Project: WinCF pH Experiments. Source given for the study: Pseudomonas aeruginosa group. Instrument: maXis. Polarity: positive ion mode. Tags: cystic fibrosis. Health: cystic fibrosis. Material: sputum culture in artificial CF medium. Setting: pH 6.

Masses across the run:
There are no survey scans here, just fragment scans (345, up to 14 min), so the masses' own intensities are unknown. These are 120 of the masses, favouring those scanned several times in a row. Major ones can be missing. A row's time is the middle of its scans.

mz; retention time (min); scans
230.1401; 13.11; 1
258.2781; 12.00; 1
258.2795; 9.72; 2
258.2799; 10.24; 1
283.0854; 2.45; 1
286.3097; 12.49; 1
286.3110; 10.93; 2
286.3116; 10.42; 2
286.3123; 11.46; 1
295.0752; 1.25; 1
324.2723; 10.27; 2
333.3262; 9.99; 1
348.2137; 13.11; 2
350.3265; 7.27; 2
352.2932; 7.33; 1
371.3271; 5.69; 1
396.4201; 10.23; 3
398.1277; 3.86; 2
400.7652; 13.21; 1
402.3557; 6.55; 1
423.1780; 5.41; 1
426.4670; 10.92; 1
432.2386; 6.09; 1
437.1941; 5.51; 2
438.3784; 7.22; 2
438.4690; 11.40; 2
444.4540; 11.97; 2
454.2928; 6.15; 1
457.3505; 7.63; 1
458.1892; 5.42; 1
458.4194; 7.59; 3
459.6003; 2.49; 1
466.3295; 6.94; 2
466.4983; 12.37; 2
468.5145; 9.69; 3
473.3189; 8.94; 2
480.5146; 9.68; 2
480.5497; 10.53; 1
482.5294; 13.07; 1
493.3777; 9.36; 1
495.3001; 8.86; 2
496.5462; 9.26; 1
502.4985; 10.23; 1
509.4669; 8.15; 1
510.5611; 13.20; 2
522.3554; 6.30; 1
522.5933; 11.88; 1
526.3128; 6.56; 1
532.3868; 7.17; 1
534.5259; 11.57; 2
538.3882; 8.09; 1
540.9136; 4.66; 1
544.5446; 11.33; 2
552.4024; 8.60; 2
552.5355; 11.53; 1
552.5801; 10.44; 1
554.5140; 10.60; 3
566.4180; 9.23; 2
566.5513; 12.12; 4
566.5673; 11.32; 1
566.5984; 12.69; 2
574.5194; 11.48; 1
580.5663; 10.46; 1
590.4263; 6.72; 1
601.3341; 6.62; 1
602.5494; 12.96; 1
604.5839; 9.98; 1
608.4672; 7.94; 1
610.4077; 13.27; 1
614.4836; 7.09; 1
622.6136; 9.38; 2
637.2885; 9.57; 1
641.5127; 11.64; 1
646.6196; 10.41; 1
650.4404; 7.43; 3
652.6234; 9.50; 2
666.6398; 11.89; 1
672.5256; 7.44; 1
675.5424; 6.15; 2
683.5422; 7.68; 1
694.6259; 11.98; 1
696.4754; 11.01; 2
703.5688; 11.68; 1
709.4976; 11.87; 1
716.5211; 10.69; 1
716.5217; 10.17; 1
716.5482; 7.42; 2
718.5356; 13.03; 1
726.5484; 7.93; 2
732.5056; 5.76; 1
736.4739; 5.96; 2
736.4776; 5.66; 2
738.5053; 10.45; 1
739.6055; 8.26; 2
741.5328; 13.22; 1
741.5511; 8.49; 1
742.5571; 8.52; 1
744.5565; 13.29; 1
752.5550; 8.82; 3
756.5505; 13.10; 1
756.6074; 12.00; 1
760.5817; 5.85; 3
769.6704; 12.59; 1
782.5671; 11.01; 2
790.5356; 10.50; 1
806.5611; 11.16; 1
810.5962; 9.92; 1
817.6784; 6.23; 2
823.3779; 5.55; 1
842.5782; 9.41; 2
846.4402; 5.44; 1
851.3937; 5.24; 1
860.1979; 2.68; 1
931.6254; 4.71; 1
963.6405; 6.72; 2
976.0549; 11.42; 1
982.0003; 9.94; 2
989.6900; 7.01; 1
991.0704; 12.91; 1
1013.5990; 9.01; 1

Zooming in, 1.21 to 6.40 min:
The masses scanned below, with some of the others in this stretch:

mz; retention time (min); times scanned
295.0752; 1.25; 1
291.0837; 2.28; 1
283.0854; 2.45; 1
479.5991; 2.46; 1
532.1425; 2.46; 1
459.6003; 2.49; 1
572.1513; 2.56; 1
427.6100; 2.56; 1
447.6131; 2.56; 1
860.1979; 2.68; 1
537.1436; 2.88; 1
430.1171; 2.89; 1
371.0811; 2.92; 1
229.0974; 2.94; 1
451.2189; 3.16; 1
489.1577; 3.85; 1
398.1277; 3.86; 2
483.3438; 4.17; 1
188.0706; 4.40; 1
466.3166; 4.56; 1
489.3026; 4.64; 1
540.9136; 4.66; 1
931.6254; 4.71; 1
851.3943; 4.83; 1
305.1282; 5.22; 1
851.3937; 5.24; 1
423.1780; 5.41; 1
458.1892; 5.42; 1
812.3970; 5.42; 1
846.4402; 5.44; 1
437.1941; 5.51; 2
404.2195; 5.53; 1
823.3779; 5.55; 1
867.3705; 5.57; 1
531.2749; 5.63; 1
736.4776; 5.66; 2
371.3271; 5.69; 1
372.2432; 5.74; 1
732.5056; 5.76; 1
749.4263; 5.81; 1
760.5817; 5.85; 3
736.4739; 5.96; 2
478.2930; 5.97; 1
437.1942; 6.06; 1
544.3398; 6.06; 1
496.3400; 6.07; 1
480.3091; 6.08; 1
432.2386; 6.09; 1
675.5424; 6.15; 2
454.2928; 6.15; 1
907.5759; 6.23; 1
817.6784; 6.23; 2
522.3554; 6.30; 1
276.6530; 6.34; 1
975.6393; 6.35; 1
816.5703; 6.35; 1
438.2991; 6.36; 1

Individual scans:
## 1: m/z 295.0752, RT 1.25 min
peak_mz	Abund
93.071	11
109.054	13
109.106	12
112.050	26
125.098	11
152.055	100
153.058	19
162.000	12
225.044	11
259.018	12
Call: Small ions: 93.071 C7H9+.

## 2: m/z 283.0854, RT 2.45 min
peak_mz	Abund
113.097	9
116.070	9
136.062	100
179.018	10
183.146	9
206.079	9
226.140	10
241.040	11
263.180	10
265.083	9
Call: Small ions: 116.070 C5H10NO2+.

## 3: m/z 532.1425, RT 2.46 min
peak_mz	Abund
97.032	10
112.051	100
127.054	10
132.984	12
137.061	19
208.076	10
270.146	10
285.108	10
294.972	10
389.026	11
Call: Best ion formula, uncertain: C19H27N5O11P+. Estimated probability 0.58.
Peak assignments: 389.026: C14H14O11P+; 127.054: C10H7+; 112.051: C4H6N3O+
Chance of each structure for C19H26N5O11P [M+H]+: Cc1cn(C2CC(OP(=O)(O)OCC3OC(n4ccc(N)nc4=O)CC3O)C(CO)O2)c(=O)[nH]c1=O, p=38%; Cc1cn(C2CC(O)C(COP(=O)(O)OC3CC(n4ccc(N)nc4=O)OC3CO)O2)c(=O)[nH]c1=O, p=9%; other, p=53%

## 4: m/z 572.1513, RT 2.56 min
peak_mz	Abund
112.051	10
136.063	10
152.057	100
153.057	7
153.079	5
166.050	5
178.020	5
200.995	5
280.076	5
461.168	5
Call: Best ion formula, uncertain: C20H27N7O11P+. This scan alone may not settle the call. Estimated probability 0.73.
Peak assignments: 152.057: C5H6N5O+; 112.051: C4H6N3O+
Chance of each structure for C20H26N7O11P [M+H]+: Cc1cn(C2CC(OP(=O)(O)OCC3OC(n4cnc5c(=O)[nH]c(N)nc54)CC3O)C(CO)O2)c(=O)[nH]c1=O, p=13%; other, p=87%

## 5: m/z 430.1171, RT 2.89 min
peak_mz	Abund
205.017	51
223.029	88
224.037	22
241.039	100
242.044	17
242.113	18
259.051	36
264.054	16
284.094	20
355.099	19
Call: Unknown.

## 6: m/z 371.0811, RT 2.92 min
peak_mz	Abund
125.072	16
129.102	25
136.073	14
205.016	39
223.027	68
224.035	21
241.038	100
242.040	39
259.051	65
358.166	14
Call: Best ion formula, uncertain: C19H16ClN2O4+. This scan alone may not settle the call. Estimated probability 0.68.
Peak assignments: 223.027: C10H8ClN2O2+; 205.016: C10H6ClN2O+; 125.072: C6H9N2O+

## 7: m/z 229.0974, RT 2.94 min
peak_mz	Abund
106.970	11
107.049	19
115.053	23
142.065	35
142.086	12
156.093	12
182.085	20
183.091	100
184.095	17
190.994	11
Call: Likely formula C13H12N2O2 ([M+H]+, ion C13H13N2O2+). Estimated probability 0.89.
Peak assignments: 183.091: C12H11N2+; 156.093: C12H12+•; 142.065: C10H8N+; 115.053: C9H7+; 107.049: C7H7O+

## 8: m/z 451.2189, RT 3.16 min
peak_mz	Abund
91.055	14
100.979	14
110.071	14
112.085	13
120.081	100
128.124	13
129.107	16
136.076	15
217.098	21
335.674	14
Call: Small ions: 120.081 C8H10N+, 91.055 C7H7+. Commonly read as 120.081 (phenylalanine immonium), though other structures fit.

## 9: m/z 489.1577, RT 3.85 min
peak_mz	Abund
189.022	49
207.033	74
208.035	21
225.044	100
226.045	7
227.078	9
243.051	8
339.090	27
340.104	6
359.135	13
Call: Reads as siloxane background ion. Estimated probability 0.95.

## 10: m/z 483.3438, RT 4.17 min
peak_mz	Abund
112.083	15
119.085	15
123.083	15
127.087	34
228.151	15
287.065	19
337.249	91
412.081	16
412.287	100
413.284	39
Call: Ion formula C26H47N2O6+; adduct and structure open. This scan alone may not settle the call.

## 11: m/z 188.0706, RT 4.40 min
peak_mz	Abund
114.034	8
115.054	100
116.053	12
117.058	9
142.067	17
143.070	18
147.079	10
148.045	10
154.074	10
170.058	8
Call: Ion formula C11H10NO2+; adduct and structure open. Estimated probability 0.97.
Peak assignments: 115.054: C9H7+

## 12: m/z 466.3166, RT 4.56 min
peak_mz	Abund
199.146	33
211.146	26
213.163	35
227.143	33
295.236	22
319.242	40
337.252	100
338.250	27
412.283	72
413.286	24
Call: glycocholic acid, CC(CCC(=O)NCC(=O)O)C1CCC2C3C(O)CC4CC(O)CCC4(C)C3CC(O)C12C or a close isomer (C26H43NO6, [M+H]+). Estimated probability 0.98. Likely class: Steroids and steroid derivatives.
Peak assignments: 412.283: C26H38NO3+; 337.252: C24H33O+; 319.242: C24H31+; 227.143: C16H19O+; 213.163: C16H21+
Chance of each structure for C26H43NO6 [M+H]+: glycocholic acid, CC(CCC(=O)NCC(=O)O)C1CCC2C3C(O)CC4CC(O)CCC4(C)C3CC(O)C12C, p=44%; CC(CCC(=O)NCC(=O)O)C1CCC2C3(O)CCC4CC(O)CCC4(C)C3CC(O)C12C, p=11%; CC(CCC(=O)NCC(=O)O)C1CCC2C3CC(O)C4CC(O)CCC4(C)C3CC(O)C12C, p=4%; glycohyocholic acid, CC(CCC(=O)NCC(=O)O)C1CCC2C3C(O)C(O)C4CC(O)CCC4(C)C3CCC12C, p=3%; other, p=38%

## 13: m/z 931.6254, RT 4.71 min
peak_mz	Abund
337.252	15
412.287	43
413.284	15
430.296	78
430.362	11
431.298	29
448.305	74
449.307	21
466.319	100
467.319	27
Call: Ion formula C52H87N2O12+; adduct and structure open. Estimated probability 1.00. Likely class: Steroids and steroid derivatives.
Peak assignments: 467.319: C23H47O9+; 466.319: C29H42N2O3+•; 448.305: C26H42NO5+; 430.362: C32H46+•; 430.296: C26H40NO4+; 337.252: C24H33O+

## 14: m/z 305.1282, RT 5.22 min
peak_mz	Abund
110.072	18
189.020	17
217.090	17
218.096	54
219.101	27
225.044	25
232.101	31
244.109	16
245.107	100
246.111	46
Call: Likely formula C19H16N2O2 ([M+H]+, ion C19H17N2O2+).

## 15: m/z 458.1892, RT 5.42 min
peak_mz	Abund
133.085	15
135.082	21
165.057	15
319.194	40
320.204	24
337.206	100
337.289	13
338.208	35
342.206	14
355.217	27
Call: No annotation.

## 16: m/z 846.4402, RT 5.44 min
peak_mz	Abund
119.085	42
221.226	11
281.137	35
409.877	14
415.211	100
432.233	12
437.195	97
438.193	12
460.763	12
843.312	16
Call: [2M+NH4]+ of C24H30O6; a weak lead is Dimethyldibenzylidene sorbitol, Cc1ccc(C2OC3COC(c4ccc(C)c(C)c4)OC3C(C(O)CO)O2)cc1C or something close to it. This ion alone may not settle the call. Estimated probability 0.50.
Peak assignments: 438.193: C25H28NO6+; 437.195: C26H29O6+; 432.233: C31H30NO+; 415.211: C24H31O6+; 281.137: C15H21O5+; 221.226: C16H29+; 119.085: C9H11+

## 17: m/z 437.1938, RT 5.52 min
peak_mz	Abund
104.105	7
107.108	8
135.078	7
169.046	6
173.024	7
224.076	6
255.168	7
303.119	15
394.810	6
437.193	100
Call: Comes out with scan 16, and together they fit one molecule, C24H30O6, as [2M+NH4]+ there and [M+Na]+ here. So this ion is probably C24H30NaO6+.

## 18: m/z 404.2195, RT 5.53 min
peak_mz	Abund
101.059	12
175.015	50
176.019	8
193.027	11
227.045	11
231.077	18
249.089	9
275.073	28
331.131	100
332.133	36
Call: Best ion formula, uncertain: C19H35NO6P+. Estimated probability 0.64.
Peak assignments: 331.131: C15H24O6P+; 249.089: C10H18O5P+; 231.077: C10H16O4P+; 175.015: C6H8O4P+; 101.059: C5H9O2+
Chance of each structure for C19H31O6P [M+NH4]+: CC(C)(C)c1ccc(OP2(=O)OCC(CO)(CO)CO2)c(C(C)(C)C)c1 (in silico), p=16%; other, p=84%

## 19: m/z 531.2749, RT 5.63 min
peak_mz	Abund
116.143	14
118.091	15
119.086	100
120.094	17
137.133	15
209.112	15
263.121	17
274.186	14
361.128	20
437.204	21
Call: Small ions: 137.133 C10H17+, 119.086 C9H11+, 116.143 C7H18N+.

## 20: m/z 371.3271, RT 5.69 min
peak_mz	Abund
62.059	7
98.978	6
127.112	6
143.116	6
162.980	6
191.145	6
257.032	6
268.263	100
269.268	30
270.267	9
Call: Best ion formula, uncertain: C21H43N2O3+. Estimated probability 0.90.
Peak assignments: 268.263: C17H34NO+; 127.112: C8H15O+; 62.059: C2H8NO+

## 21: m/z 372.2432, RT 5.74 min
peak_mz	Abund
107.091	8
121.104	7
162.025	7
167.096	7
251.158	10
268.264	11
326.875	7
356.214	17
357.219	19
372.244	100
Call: Best ion formula, uncertain: C25H30N3+.

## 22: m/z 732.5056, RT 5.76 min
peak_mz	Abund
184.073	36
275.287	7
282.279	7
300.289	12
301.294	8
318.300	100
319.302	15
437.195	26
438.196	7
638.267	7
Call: No confident match or formula.

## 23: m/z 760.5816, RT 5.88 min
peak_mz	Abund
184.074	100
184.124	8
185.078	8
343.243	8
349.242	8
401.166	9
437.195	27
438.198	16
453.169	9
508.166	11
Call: phosphatidylcholine; PC 34:1; C42H82NO8P; [M+H]+.
Peak assignments: 343.243: C26H31+; 184.074: C5H15NO4P+

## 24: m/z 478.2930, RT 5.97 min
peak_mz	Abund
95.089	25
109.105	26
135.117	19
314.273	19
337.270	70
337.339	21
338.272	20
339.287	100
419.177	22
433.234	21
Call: lysophosphatidylethanolamine; LPE 18:2; C23H44NO7P; [M+H]+.
Peak assignments: 433.234: C21H38O7P+; 339.287: C21H39O3+; 135.117: C10H15+

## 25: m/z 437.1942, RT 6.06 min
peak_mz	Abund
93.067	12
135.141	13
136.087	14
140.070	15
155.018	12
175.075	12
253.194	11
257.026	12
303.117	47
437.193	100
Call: Best ion formula, uncertain: C24H30NaO6+. This scan alone may not settle the call.

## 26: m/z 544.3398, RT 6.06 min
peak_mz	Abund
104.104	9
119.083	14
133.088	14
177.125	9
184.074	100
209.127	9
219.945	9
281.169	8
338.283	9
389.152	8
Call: Best ion formula, uncertain: C28H51NO7P+. Estimated probability 0.87. Likely class: Glycerophospholipids.
Peak assignments: 338.283: C17H41NO3P+; 184.074: C5H15NO4P+

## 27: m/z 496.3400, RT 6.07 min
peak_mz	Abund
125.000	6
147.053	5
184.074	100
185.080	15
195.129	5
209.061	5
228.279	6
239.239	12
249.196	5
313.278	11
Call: Ion formula C24H51NO7P+; adduct and structure open. Estimated probability 0.98. Likely class: Glycerophospholipids.
Peak assignments: 313.278: C22H35N+•; 125.000: C2H6O4P+

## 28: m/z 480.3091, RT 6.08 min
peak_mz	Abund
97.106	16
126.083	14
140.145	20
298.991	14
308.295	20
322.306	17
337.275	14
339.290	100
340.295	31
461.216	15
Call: LPE 18:1, C23H46NO7P, [M+H]+; lysophosphatidylethanolamine by its class-specific fragments.
Peak assignments: 339.290: C21H39O3+; 337.275: C21H37O3+; 308.295: C20H38NO+

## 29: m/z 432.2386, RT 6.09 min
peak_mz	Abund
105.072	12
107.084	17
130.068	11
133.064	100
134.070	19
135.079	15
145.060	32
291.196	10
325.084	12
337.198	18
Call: Best ion formula, uncertain: C24H34NO6+. This ion alone may not settle the call.

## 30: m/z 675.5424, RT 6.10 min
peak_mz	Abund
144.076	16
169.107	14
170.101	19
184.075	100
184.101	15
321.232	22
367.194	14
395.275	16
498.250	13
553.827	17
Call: Lipid: SM 32:1;O2 (C37H75N2O6P, [M+H]+).

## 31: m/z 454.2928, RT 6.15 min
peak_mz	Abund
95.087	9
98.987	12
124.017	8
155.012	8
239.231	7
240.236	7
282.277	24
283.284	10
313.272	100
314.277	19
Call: Level 3: LPE 16:0 | C21H44NO7P | [M+H]+.
Peak assignments: 313.272: C19H37O3+; 282.277: C18H36NO+

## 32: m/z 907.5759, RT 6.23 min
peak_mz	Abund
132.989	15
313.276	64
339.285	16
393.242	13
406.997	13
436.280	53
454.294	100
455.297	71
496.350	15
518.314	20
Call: Comes out with scan 31, and the two masses fit one molecule, C21H44NO7P, as [M+H]+ there and [2M+H]+ here. That would make the ion C42H89N2O14P2+.
Peak assignments: 436.280: C21H43NO6P+

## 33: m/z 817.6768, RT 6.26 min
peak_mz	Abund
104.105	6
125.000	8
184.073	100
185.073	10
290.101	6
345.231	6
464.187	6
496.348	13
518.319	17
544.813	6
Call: A weak lead: PC O-38:2, C46H90NO7P, [M+NH4]+. Estimated probability 0.65.
Peak assignments: 184.073: C5H15NO4P+; 125.000: C2H6O4P+

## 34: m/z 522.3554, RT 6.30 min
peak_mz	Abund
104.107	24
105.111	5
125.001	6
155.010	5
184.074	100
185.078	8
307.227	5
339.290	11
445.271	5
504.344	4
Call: Level 3: LPC 18:1 | C26H52NO7P | [M+H]+.
Peak assignments: 504.344: C26H51NO6P+; 445.271: C23H42O6P+; 339.290: C21H39O3+; 184.074: C5H15NO4P+; 155.010: C3H8O5P+; 125.001: C2H6O4P+; 104.107: C5H14NO+

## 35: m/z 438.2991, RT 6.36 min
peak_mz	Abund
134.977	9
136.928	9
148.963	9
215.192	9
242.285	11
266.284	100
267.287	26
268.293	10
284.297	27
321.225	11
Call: Ion formula C21H45NO6P+; adduct and structure open. Estimated probability 0.96.
Peak assignments: 266.284: C18H36N+; 242.285: C16H36N+; 148.963: C3H2O5P+

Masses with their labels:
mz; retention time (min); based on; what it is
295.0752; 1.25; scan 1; unassigned
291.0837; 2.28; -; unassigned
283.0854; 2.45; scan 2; unassigned
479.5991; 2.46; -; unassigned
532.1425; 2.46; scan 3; tentatively C19H27N5O11P+
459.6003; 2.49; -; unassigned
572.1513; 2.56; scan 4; tentatively C20H27N7O11P+
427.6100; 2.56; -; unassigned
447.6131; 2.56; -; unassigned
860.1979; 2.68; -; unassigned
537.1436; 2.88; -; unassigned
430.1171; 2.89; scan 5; unassigned
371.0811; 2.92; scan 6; tentatively C19H16ClN2O4+
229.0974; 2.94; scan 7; probably C13H12N2O2 [M+H]+
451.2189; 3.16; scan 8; unassigned
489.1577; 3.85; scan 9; probably a siloxane background ion
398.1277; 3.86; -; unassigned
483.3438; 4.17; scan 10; probably C26H47N2O6+
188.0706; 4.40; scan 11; C11H10NO2+
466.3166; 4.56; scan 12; glycocholic acid or an isomer, C26H43NO6 [M+H]+
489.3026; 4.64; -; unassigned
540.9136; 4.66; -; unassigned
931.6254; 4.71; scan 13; C52H87N2O12+
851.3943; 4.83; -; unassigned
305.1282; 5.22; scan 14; probably C19H16N2O2 [M+H]+
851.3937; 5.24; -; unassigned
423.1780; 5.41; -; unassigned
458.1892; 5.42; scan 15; unassigned
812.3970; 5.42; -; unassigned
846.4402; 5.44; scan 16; tentatively Dimethyldibenzylidene sorbitol or an isomer, C24H30O6 [2M+NH4]+
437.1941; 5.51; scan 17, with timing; probably [M+Na]+ of the molecule that gives 846.4402 (tentatively Dimethyldibenzylidene sorbitol or an isomer)
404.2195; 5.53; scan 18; tentatively C19H35NO6P+
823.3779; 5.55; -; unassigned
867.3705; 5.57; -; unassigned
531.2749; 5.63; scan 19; unassigned
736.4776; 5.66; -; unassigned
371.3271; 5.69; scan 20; tentatively C21H43N2O3+
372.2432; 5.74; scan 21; tentatively C25H30N3+
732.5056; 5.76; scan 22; unassigned
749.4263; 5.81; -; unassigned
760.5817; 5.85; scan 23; PC 34:1, C42H82NO8P [M+H]+
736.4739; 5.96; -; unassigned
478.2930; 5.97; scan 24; LPE 18:2, C23H44NO7P [M+H]+
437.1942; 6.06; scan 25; tentatively C24H30NaO6+
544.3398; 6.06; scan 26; tentatively C28H51NO7P+
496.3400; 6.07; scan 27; C24H51NO7P+
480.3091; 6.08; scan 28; LPE 18:1, C23H46NO7P [M+H]+
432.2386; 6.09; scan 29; tentatively C24H34NO6+
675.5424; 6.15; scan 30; SM 32:1;O2, C37H75N2O6P [M+H]+
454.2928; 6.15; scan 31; LPE 16:0, C21H44NO7P [M+H]+
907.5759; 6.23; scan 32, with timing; probably [2M+H]+ of the molecule that gives 454.2928 (LPE 16:0)
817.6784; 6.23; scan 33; tentatively PC O-38:2, C46H90NO7P [M+NH4]+
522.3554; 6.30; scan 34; LPC 18:1, C26H52NO7P [M+H]+
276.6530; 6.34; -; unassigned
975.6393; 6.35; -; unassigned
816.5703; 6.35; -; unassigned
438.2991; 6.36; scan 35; C21H45NO6P+

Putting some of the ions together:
- At 5.44 min, 2 masses probably come from one molecule, tentatively Dimethyldibenzylidene sorbitol or an isomer (C24H30O6): 846.4402 [2M+NH4]+ and 437.1941 [M+Na]+.
- At 6.15 min, 2 masses probably come from one molecule, LPE 16:0 (C21H44NO7P): 454.2928 [M+H]+ and 907.5759 [2M+H]+.